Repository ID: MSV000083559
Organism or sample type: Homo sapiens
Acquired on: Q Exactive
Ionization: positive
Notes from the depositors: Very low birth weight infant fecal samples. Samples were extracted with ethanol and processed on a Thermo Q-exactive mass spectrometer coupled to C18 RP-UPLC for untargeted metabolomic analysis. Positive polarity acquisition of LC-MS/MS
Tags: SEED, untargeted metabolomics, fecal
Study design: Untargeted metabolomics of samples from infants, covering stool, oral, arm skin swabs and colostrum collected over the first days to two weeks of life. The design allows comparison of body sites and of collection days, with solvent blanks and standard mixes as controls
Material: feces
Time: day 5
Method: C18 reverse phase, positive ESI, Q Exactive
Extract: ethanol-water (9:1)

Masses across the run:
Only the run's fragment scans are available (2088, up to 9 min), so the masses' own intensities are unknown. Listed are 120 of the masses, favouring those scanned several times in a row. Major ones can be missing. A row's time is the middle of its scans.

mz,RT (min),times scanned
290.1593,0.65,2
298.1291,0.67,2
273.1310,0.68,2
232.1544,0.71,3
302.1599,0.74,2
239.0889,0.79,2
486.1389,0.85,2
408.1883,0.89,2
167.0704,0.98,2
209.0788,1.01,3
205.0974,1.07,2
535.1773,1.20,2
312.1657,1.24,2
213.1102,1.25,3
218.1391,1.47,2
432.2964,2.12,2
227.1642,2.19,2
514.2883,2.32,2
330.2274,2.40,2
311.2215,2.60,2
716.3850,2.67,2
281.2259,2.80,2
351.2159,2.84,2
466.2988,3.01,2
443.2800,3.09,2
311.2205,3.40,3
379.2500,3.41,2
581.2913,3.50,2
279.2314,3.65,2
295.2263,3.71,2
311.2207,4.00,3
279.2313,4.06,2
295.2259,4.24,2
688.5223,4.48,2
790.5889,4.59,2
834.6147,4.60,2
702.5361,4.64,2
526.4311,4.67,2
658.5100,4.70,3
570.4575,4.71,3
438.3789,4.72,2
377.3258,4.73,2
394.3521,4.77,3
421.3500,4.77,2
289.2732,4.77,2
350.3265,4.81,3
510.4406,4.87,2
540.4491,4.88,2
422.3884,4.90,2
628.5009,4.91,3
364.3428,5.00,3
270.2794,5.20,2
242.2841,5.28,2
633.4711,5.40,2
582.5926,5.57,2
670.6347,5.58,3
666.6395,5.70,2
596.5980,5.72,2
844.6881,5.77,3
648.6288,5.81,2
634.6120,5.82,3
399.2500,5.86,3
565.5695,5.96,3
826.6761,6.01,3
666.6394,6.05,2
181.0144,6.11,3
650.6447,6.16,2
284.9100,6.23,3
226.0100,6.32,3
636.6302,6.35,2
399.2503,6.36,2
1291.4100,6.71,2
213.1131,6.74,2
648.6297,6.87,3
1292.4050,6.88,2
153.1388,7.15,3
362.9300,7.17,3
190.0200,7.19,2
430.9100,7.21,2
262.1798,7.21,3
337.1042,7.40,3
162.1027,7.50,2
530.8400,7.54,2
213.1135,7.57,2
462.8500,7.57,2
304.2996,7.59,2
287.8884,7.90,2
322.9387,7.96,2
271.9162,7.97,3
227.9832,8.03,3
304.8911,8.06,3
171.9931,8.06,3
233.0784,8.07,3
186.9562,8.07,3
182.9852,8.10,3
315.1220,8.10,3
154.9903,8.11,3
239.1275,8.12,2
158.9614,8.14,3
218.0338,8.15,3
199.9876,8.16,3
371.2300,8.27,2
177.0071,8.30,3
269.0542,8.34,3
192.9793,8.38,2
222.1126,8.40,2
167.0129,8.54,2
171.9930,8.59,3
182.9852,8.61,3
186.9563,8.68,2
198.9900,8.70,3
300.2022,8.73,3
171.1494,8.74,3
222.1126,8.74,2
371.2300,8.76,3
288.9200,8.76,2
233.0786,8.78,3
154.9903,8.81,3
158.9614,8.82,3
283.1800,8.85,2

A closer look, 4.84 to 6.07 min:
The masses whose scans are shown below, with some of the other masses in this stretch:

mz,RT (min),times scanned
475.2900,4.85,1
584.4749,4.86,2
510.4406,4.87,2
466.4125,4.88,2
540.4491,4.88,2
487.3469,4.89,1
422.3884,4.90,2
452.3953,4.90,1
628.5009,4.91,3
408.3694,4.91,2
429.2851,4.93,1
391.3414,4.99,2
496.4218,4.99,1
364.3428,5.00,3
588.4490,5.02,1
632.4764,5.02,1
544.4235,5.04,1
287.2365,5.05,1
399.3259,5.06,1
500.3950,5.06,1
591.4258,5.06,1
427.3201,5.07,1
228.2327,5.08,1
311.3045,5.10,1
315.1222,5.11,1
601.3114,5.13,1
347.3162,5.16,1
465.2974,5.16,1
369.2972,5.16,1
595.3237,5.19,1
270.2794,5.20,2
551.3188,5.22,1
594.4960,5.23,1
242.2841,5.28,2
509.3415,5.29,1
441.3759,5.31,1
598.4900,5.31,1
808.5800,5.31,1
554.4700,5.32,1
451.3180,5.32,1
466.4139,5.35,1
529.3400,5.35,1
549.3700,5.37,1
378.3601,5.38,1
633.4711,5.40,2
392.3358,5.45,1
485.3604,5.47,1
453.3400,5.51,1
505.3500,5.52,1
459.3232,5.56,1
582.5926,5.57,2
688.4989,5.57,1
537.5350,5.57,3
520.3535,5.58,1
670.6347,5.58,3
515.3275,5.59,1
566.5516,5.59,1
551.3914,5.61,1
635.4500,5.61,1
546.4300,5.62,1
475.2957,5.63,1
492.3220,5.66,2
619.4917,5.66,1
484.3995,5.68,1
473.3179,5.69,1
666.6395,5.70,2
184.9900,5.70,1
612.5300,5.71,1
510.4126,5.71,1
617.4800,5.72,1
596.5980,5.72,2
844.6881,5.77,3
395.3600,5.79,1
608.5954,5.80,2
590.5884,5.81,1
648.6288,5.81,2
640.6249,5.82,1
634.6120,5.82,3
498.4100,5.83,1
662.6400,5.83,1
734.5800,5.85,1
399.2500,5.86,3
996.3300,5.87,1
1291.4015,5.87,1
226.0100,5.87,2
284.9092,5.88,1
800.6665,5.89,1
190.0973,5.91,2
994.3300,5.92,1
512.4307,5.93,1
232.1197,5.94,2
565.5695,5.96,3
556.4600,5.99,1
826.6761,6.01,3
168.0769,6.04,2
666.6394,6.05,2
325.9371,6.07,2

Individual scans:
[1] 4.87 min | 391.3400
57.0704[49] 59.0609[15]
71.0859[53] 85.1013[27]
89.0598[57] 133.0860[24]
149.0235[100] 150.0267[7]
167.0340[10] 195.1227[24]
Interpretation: Ion C22H47O5+, likely [M+H]+ of C22H46O5; structure open. Likely class: Organooxygen compounds.
Possible structures for C22H46O5 [M+H]+ (probability): 2-[2-[2-(2-tetradecoxyethoxy)ethoxy]ethoxy]ethanol, CCCCCCCCCCCCCCOCCOCCOCCOCCO: 0.46; none of these: 0.54

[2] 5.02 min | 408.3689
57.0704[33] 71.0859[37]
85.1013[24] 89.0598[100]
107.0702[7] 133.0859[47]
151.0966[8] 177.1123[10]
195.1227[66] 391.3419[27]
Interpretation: Elutes with scan 1, and together they fit one molecule, C22H46O5, as [M+H]+ there and [M+NH4]+ here. Precursor loses NH3 to 391.3419. [M+NH4]+ of C22H46O5; a weak lead is 2-[2-[2-(2-tetradecoxyethoxy)ethoxy]ethoxy]ethanol, CCCCCCCCCCCCCCOCCOCCOCCOCCO or something close to it. Likely class: Organooxygen compounds.

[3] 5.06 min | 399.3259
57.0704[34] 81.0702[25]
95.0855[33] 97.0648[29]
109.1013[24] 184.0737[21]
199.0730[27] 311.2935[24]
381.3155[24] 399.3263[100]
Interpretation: Precursor loses H2O to 381.3155. Low-mass fragments fit 109.1013 C8H13+, 95.0855 C7H11+, 81.0702 C6H9+, 57.0704 C4H9+. Formula: undetermined. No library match.

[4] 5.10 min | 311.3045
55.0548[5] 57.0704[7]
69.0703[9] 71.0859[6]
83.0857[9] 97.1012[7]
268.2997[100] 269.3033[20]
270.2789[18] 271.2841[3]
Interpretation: Precursor loses HNCO to 268.2997. Ion C19H39N2O+, likely [M+H]+ of C19H38N2O; structure open. This scan alone may not settle the call.
Possible structures for C19H38N2O [M+H]+ (probability): [(Z)-octadec-9-enyl]urea, CCCCCCCCC=CCCCCCCCCNC(N)=O: 0.42; none of these: 0.58

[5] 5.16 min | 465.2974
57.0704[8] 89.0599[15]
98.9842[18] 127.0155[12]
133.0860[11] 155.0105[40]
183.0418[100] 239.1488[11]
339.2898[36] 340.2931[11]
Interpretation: [M+H]+ of C23H45O7P; a weak lead is CCCCCCCCC=CCCCCCCCC(=O)OCC(O)COP(=O)(O)OCC or something close to it. Likely class: Glycerophospholipids.

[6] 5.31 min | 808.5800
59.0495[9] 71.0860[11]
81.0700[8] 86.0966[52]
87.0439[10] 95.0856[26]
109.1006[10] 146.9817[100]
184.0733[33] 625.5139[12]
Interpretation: Ion C44H84NNaO8P+, likely [M+Na]+ of C44H84NO8P; structure open. Likely class: Glycerophospholipids. This scan alone may not settle the call.

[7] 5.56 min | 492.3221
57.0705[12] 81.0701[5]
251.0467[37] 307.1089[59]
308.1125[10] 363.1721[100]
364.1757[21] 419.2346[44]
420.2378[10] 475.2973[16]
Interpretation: Precursor loses NH3 to 475.2973. [M+NH4]+ of C28H43O4P; best candidate, uncertain: bis(2,4-ditert-butylphenyl) hydrogen phosphate, CC(C)(C)c1ccc(OP(=O)(O)Oc2ccc(C(C)(C)C)cc2C(C)(C)C)c(C(C)(C)C)c1. Likely class: Organic phosphoric acids and derivatives.
Possible structures for C28H43O4P [M+NH4]+ (probability): bis(2,4-ditert-butylphenyl) hydrogen phosphate, CC(C)(C)c1ccc(OP(=O)(O)Oc2ccc(C(C)(C)C)cc2C(C)(C)C)c(C(C)(C)C)c1: 0.64; bis(2,6-ditert-butylphenyl) hydrogen phosphate, CC(C)(C)c1cccc(C(C)(C)C)c1OP(=O)(O)Oc1c(C(C)(C)C)cccc1C(C)(C)C: 0.04; bis(3,5-ditert-butylphenyl) hydrogen phosphate, CC(C)(C)c1cc(OP(=O)(O)Oc2cc(C(C)(C)C)cc(C(C)(C)C)c2)cc(C(C)(C)C)c1: 0.03; none of these: 0.29

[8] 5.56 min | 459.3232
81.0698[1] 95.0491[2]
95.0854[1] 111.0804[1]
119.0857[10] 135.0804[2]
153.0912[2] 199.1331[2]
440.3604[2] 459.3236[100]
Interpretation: Low-mass fragments fit 119.0857 C9H11+, 95.0854 C7H11+, 81.0698 C6H9+. Candidate ion formulas, none certain: C25H48O5P+ 0.15; C32H43O2+ 0.10; C27H43N2O4+ 0.08. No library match.

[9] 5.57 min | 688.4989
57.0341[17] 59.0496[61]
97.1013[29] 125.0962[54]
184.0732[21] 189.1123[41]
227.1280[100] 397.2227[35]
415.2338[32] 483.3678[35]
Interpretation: Best ion formula, uncertain: C37H70NO10+.

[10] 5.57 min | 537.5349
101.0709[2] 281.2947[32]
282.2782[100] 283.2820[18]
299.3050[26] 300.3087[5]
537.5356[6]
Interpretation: [M+H]+ of C34H68N2O2; a weak lead is N-[2-(hexadecanoylamino)ethyl]hexadecanamide, CCCCCCCCCCCCCCCC(=O)NCCNC(=O)CCCCCCCCCCCCCCC or something close to it. Likely class: Fatty Acyls.

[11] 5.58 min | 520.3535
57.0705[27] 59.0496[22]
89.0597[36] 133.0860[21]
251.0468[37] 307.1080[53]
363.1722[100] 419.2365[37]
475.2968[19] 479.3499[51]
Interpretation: Precursor loses C2H7N to 475.2968. Best ion formula, uncertain: C30H51NO4P+. This scan alone may not settle the call.

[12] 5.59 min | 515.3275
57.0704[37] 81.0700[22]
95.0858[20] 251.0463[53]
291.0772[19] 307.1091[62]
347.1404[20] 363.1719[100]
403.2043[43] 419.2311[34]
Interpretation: Ion C31H48O4P+, likely [M+H]+ of C31H47O4P; structure open.
Possible structures for C31H47O4P [M+H]+ (probability): C=C(C)OP(=O)(Oc1ccc(C(C)(C)C)cc1C(C)(C)C)Oc1ccc(C(C)(C)C)cc1C(C)(C)C (in silico): 0.15; CC=COP(=O)(Oc1ccc(C(C)(C)C)cc1C(C)(C)C)Oc1ccc(C(C)(C)C)cc1C(C)(C)C (in silico): 0.03; none of these: 0.82

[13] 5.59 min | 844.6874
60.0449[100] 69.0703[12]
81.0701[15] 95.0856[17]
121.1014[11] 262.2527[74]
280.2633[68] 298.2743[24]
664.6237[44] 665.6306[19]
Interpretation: Precursor loses C6H12O6 to 664.6237. A weak lead: HexCer 42:1;O4, C48H93NO10, [M+H]+.

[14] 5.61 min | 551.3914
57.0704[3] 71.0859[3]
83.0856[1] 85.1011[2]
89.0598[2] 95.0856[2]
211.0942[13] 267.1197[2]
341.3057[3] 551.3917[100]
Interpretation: Best ion formula, uncertain: C30H56NaO7+.

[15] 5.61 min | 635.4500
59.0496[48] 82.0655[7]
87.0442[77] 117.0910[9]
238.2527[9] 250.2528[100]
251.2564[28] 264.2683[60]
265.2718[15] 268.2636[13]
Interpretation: Low-mass fragments fit 87.0442 C4H7O2+, 82.0655 C5H8N+, 59.0496 C3H7O+. Formula: undetermined. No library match.

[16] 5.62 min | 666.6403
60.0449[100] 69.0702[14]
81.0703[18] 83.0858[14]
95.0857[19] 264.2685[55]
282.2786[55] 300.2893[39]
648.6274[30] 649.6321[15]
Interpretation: Precursor loses H2O to 648.6274. A weak lead: Cer 42:1;O3, C42H83NO4, [M+H]+.

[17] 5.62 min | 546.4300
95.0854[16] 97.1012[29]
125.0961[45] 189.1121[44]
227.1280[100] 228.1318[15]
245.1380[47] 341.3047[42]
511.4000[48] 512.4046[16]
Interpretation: Low-mass fragments fit 97.1012 C7H13+, 95.0854 C7H11+. Formula: undetermined. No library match.

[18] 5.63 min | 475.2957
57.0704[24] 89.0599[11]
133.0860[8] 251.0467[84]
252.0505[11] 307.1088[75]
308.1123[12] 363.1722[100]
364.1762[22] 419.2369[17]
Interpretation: Comes out with scan 7, and together they fit one molecule, C28H43O4P, as [M+NH4]+ there and [M+H]+ here. The ion is then C28H44O4P+.

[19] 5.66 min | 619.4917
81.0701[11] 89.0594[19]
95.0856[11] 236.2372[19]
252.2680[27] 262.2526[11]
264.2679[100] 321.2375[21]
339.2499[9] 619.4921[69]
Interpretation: Ion formula C36H68NaO6+; adduct and structure open. This scan alone may not settle the call. Much of the strong signal is not assigned to this ion.

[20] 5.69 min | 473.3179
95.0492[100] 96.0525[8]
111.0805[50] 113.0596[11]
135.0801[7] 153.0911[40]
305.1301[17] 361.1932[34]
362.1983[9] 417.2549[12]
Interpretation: Precursor loses C4H8 to 417.2549. Ion formula C29H46O3P+; adduct and structure open. This scan alone may not settle the call.

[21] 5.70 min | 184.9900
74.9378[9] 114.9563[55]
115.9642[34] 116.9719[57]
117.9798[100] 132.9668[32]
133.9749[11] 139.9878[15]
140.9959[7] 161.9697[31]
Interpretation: Likely inorganic or metal-containing ion.

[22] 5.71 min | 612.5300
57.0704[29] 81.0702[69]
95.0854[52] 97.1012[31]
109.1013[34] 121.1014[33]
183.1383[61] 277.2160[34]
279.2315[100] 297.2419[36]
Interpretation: Low-mass fragments fit 121.1014 C9H13+, 109.1013 C8H13+, 97.1012 C7H13+, 95.0854 C7H11+, 81.0702 C6H9+. Candidate ion formulas, none certain: C40H70NO3+ 0.25. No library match.

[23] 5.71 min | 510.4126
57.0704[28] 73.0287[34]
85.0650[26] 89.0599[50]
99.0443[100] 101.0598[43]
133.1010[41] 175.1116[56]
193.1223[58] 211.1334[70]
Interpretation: Ion C30H56NO5+, likely [M+NH4]+ of C30H52O5; structure open.

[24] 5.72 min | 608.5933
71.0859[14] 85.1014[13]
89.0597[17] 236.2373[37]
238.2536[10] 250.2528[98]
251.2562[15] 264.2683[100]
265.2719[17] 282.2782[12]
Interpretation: Ion C39H78NO3+, likely [M+H]+ of C39H77NO3; structure open. Likely class: Sphingolipids.

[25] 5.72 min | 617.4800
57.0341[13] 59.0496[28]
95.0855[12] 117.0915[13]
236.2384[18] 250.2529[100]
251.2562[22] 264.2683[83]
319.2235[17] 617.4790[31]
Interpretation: Best ion formula, uncertain: C36H66NaO6+. This scan alone may not settle the call. Much of the strong signal is not assigned to this ion.

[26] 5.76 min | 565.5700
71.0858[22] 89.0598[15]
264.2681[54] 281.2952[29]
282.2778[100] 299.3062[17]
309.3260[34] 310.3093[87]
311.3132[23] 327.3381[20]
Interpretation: Likely N-[2-(hexadecanoylamino)ethyl]octadecanamide, CCCCCCCCCCCCCCCCCC(=O)NCCNC(=O)CCCCCCCCCCCCCCC or a close isomer (C36H72N2O2, [M+H]+).

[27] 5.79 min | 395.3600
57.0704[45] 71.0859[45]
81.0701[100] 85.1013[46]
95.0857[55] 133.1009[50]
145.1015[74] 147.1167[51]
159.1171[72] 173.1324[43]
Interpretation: Low-mass fragments fit 159.1171 C12H15+, 147.1167 C11H15+, 145.1015 C11H13+, 95.0857 C7H11+, 81.0701 C6H9+. Formula: undetermined. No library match.

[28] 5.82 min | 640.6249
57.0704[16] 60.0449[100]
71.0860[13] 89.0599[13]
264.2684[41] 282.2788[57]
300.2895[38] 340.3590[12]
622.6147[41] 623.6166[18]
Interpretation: Precursor loses H2O to 622.6147. A weak lead: Cer 40:0;O3, C40H81NO4, [M+H]+.

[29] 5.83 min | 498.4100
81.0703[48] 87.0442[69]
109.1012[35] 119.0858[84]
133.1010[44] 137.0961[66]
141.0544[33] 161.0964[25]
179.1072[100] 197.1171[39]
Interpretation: Best ion formula, uncertain: C29H56NO5+.

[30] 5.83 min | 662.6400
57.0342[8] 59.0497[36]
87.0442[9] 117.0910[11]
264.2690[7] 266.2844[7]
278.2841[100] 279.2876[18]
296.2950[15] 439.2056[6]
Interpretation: Probably Cer 43:2;O2, C43H83NO3, as [M+H]+.

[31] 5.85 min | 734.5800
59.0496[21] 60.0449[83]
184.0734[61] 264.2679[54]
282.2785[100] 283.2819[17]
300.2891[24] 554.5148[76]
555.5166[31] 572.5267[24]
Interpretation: Precursor loses C6H10O5 to 572.5267, C6H12O6 to 554.5148. Low-mass fragments fit 60.0449 C2H6NO+, 59.0496 C3H7O+. Candidate ion formulas, none certain: C40H80NO10+ 0.36. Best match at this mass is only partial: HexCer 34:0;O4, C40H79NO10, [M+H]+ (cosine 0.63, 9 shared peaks). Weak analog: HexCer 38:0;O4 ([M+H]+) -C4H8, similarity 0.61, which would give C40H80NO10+.

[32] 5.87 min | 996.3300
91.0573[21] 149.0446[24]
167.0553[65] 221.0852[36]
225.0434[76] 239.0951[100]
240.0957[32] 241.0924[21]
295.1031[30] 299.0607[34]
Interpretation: Likely siloxane background ion.

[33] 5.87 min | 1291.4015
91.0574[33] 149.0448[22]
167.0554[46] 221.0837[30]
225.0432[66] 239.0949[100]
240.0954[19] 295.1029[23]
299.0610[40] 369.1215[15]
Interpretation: Likely siloxane background ion.

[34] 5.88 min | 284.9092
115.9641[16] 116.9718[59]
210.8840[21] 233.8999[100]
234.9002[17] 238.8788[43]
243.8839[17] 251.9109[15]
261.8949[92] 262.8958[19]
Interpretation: Likely inorganic or metal-containing ion.

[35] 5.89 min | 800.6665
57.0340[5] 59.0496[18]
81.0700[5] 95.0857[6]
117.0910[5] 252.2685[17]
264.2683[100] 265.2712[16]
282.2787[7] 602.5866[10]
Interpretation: Best ion formula, uncertain: C46H90NO9+.

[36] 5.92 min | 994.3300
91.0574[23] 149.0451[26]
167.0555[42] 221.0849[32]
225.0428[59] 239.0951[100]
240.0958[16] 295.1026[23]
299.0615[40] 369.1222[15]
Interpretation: Likely siloxane background ion.

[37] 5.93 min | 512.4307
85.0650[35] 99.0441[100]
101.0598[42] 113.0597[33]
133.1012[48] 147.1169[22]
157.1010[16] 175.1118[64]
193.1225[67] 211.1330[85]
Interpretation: Ion C30H58NO5+, likely [M+NH4]+ of C30H54O5; structure open.

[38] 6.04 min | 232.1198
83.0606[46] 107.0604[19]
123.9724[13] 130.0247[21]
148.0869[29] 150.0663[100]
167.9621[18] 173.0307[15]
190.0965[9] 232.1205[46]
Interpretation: Ion C11H14N5O+, likely [M+H]+ of C11H13N5O; structure open.

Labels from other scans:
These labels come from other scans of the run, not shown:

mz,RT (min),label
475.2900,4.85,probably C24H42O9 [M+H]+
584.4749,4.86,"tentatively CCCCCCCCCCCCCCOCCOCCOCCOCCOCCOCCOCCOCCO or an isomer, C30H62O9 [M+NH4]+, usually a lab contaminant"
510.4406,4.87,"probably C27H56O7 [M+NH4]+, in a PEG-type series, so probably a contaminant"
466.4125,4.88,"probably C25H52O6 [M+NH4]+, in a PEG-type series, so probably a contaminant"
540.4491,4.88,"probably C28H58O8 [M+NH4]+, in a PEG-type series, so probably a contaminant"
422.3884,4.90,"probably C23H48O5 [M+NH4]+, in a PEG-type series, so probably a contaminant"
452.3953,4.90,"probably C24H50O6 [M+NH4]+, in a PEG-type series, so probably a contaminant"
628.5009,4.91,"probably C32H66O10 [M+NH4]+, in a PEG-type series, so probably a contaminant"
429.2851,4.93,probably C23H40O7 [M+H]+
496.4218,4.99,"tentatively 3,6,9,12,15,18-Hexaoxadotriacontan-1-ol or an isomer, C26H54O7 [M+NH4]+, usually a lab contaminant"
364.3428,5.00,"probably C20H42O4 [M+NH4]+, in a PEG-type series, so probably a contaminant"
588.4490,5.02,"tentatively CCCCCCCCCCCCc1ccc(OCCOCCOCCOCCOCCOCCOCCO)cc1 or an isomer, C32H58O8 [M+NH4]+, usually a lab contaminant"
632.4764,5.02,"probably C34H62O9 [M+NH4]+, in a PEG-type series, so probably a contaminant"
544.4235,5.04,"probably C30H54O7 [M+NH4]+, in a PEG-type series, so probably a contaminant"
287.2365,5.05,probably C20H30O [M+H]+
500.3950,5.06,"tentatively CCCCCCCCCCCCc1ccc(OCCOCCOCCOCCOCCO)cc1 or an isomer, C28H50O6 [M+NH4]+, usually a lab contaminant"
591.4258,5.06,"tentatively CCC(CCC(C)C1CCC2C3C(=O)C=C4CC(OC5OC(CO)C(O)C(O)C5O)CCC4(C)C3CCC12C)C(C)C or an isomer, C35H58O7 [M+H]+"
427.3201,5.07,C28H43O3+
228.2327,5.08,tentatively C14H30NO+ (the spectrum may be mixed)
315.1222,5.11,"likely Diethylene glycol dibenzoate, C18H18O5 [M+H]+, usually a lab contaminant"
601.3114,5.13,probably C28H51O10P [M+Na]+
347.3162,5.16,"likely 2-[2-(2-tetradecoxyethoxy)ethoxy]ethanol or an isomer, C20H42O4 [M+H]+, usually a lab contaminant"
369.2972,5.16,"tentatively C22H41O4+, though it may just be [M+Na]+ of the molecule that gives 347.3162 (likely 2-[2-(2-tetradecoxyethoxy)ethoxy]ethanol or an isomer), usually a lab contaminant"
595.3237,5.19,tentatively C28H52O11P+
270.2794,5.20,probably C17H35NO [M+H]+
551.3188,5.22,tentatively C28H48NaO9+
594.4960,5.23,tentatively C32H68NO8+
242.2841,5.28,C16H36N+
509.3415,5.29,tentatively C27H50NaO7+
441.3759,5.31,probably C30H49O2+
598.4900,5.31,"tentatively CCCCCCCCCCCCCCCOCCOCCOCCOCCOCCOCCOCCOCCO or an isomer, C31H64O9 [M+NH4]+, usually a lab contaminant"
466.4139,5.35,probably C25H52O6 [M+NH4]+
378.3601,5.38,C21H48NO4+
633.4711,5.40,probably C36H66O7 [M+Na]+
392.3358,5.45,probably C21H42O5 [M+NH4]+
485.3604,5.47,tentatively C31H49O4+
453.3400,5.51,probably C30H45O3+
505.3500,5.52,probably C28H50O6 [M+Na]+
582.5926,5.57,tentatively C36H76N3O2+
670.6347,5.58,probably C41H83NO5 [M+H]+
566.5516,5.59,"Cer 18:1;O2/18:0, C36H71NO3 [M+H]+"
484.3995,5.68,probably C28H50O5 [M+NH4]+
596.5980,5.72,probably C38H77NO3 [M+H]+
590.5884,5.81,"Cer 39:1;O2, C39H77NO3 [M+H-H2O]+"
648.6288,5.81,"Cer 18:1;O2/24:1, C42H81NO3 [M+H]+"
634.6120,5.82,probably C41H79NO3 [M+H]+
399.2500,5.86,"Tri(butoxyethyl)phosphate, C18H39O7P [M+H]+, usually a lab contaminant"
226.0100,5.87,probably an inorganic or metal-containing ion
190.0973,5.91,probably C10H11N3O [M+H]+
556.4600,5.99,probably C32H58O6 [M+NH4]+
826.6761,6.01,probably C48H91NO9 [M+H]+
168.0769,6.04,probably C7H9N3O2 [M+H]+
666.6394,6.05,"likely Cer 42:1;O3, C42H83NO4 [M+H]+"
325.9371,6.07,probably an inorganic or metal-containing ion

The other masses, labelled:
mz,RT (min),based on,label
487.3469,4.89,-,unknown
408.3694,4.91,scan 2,"tentatively 2-[2-[2-(2-tetradecoxyethoxy)ethoxy]ethoxy]ethanol or an isomer, C22H46O5 [M+NH4]+, usually a lab contaminant"
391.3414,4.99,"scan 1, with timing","probably [M+H]+ of the molecule that gives 408.3694 (C22H46O5), usually a lab contaminant"
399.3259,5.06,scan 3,unknown
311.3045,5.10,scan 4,probably C19H38N2O [M+H]+
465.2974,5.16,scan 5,"tentatively CCCCCCCCC=CCCCCCCCC(=O)OCC(O)COP(=O)(O)OCC or an isomer, C23H45O7P [M+H]+"
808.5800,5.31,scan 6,probably C44H84NO8P [M+Na]+
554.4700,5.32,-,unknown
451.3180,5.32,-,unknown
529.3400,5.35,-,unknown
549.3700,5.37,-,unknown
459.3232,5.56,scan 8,unknown
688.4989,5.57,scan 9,tentatively C37H70NO10+
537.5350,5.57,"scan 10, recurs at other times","tentatively N-[2-(hexadecanoylamino)ethyl]hexadecanamide or an isomer, C34H68N2O2 [M+H]+, usually a lab contaminant (perhaps background, or a peak's tail)"
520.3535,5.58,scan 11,tentatively C30H51NO4P+
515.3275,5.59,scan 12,probably C31H47O4P [M+H]+
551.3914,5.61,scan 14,tentatively C30H56NaO7+
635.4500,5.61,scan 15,unknown
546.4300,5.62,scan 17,unknown
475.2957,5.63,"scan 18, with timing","probably [M+H]+ of the molecule that gives 492.3220 (C28H43O4P), usually a lab contaminant"
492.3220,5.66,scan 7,"tentatively bis(2,4-ditert-butylphenyl) hydrogen phosphate, C28H43O4P [M+NH4]+, usually a lab contaminant"
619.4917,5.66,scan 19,probably C36H68NaO6+ (the spectrum may be mixed)
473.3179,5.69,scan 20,probably C29H46O3P+
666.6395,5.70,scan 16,"tentatively Cer 42:1;O3, C42H83NO4 [M+H]+"
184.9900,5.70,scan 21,probably an inorganic or metal-containing ion
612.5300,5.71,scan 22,unknown
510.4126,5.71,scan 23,probably C30H52O5 [M+NH4]+
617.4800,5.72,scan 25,tentatively C36H66NaO6+ (the spectrum may be mixed)
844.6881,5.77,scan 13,"tentatively HexCer 42:1;O4, C48H93NO10 [M+H]+"
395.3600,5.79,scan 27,unknown
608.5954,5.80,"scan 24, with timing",probably [M+H]+ of the molecule that gives 590.5884 (Cer 39:1;O2)
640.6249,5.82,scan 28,"tentatively Cer 40:0;O3, C40H81NO4 [M+H]+"
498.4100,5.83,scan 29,tentatively C29H56NO5+
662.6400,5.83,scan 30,"likely Cer 43:2;O2, C43H83NO3 [M+H]+"
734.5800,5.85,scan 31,unknown
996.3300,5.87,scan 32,probably a siloxane background ion
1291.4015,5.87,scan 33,probably a siloxane background ion
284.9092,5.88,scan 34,probably an inorganic or metal-containing ion
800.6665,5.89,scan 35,tentatively C46H90NO9+
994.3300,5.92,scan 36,probably a siloxane background ion
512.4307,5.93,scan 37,probably C30H54O5 [M+NH4]+
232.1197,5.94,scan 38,probably C11H13N5O [M+H]+
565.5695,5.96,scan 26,"likely N-[2-(hexadecanoylamino)ethyl]octadecanamide or an isomer, C36H72N2O2 [M+H]+, usually a lab contaminant"

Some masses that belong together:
- At 4.91 min, 2 masses probably come from one molecule, tentatively 2-[2-[2-(2-tetradecoxyethoxy)ethoxy]ethoxy]ethanol or an isomer (C22H46O5), usually a lab contaminant: 408.3694 [M+NH4]+ and 391.3414 [M+H]+.
- At 5.66 min, 2 masses probably come from one molecule, tentatively bis(2,4-ditert-butylphenyl) hydrogen phosphate (C28H43O4P), usually a lab contaminant: 492.3220 [M+NH4]+ and 475.2957 [M+H]+.
- At 5.81 min, 2 masses probably come from one molecule, Cer 39:1;O2 (C39H77NO3): 590.5884 [M+H-H2O]+ and 608.5954 [M+H]+.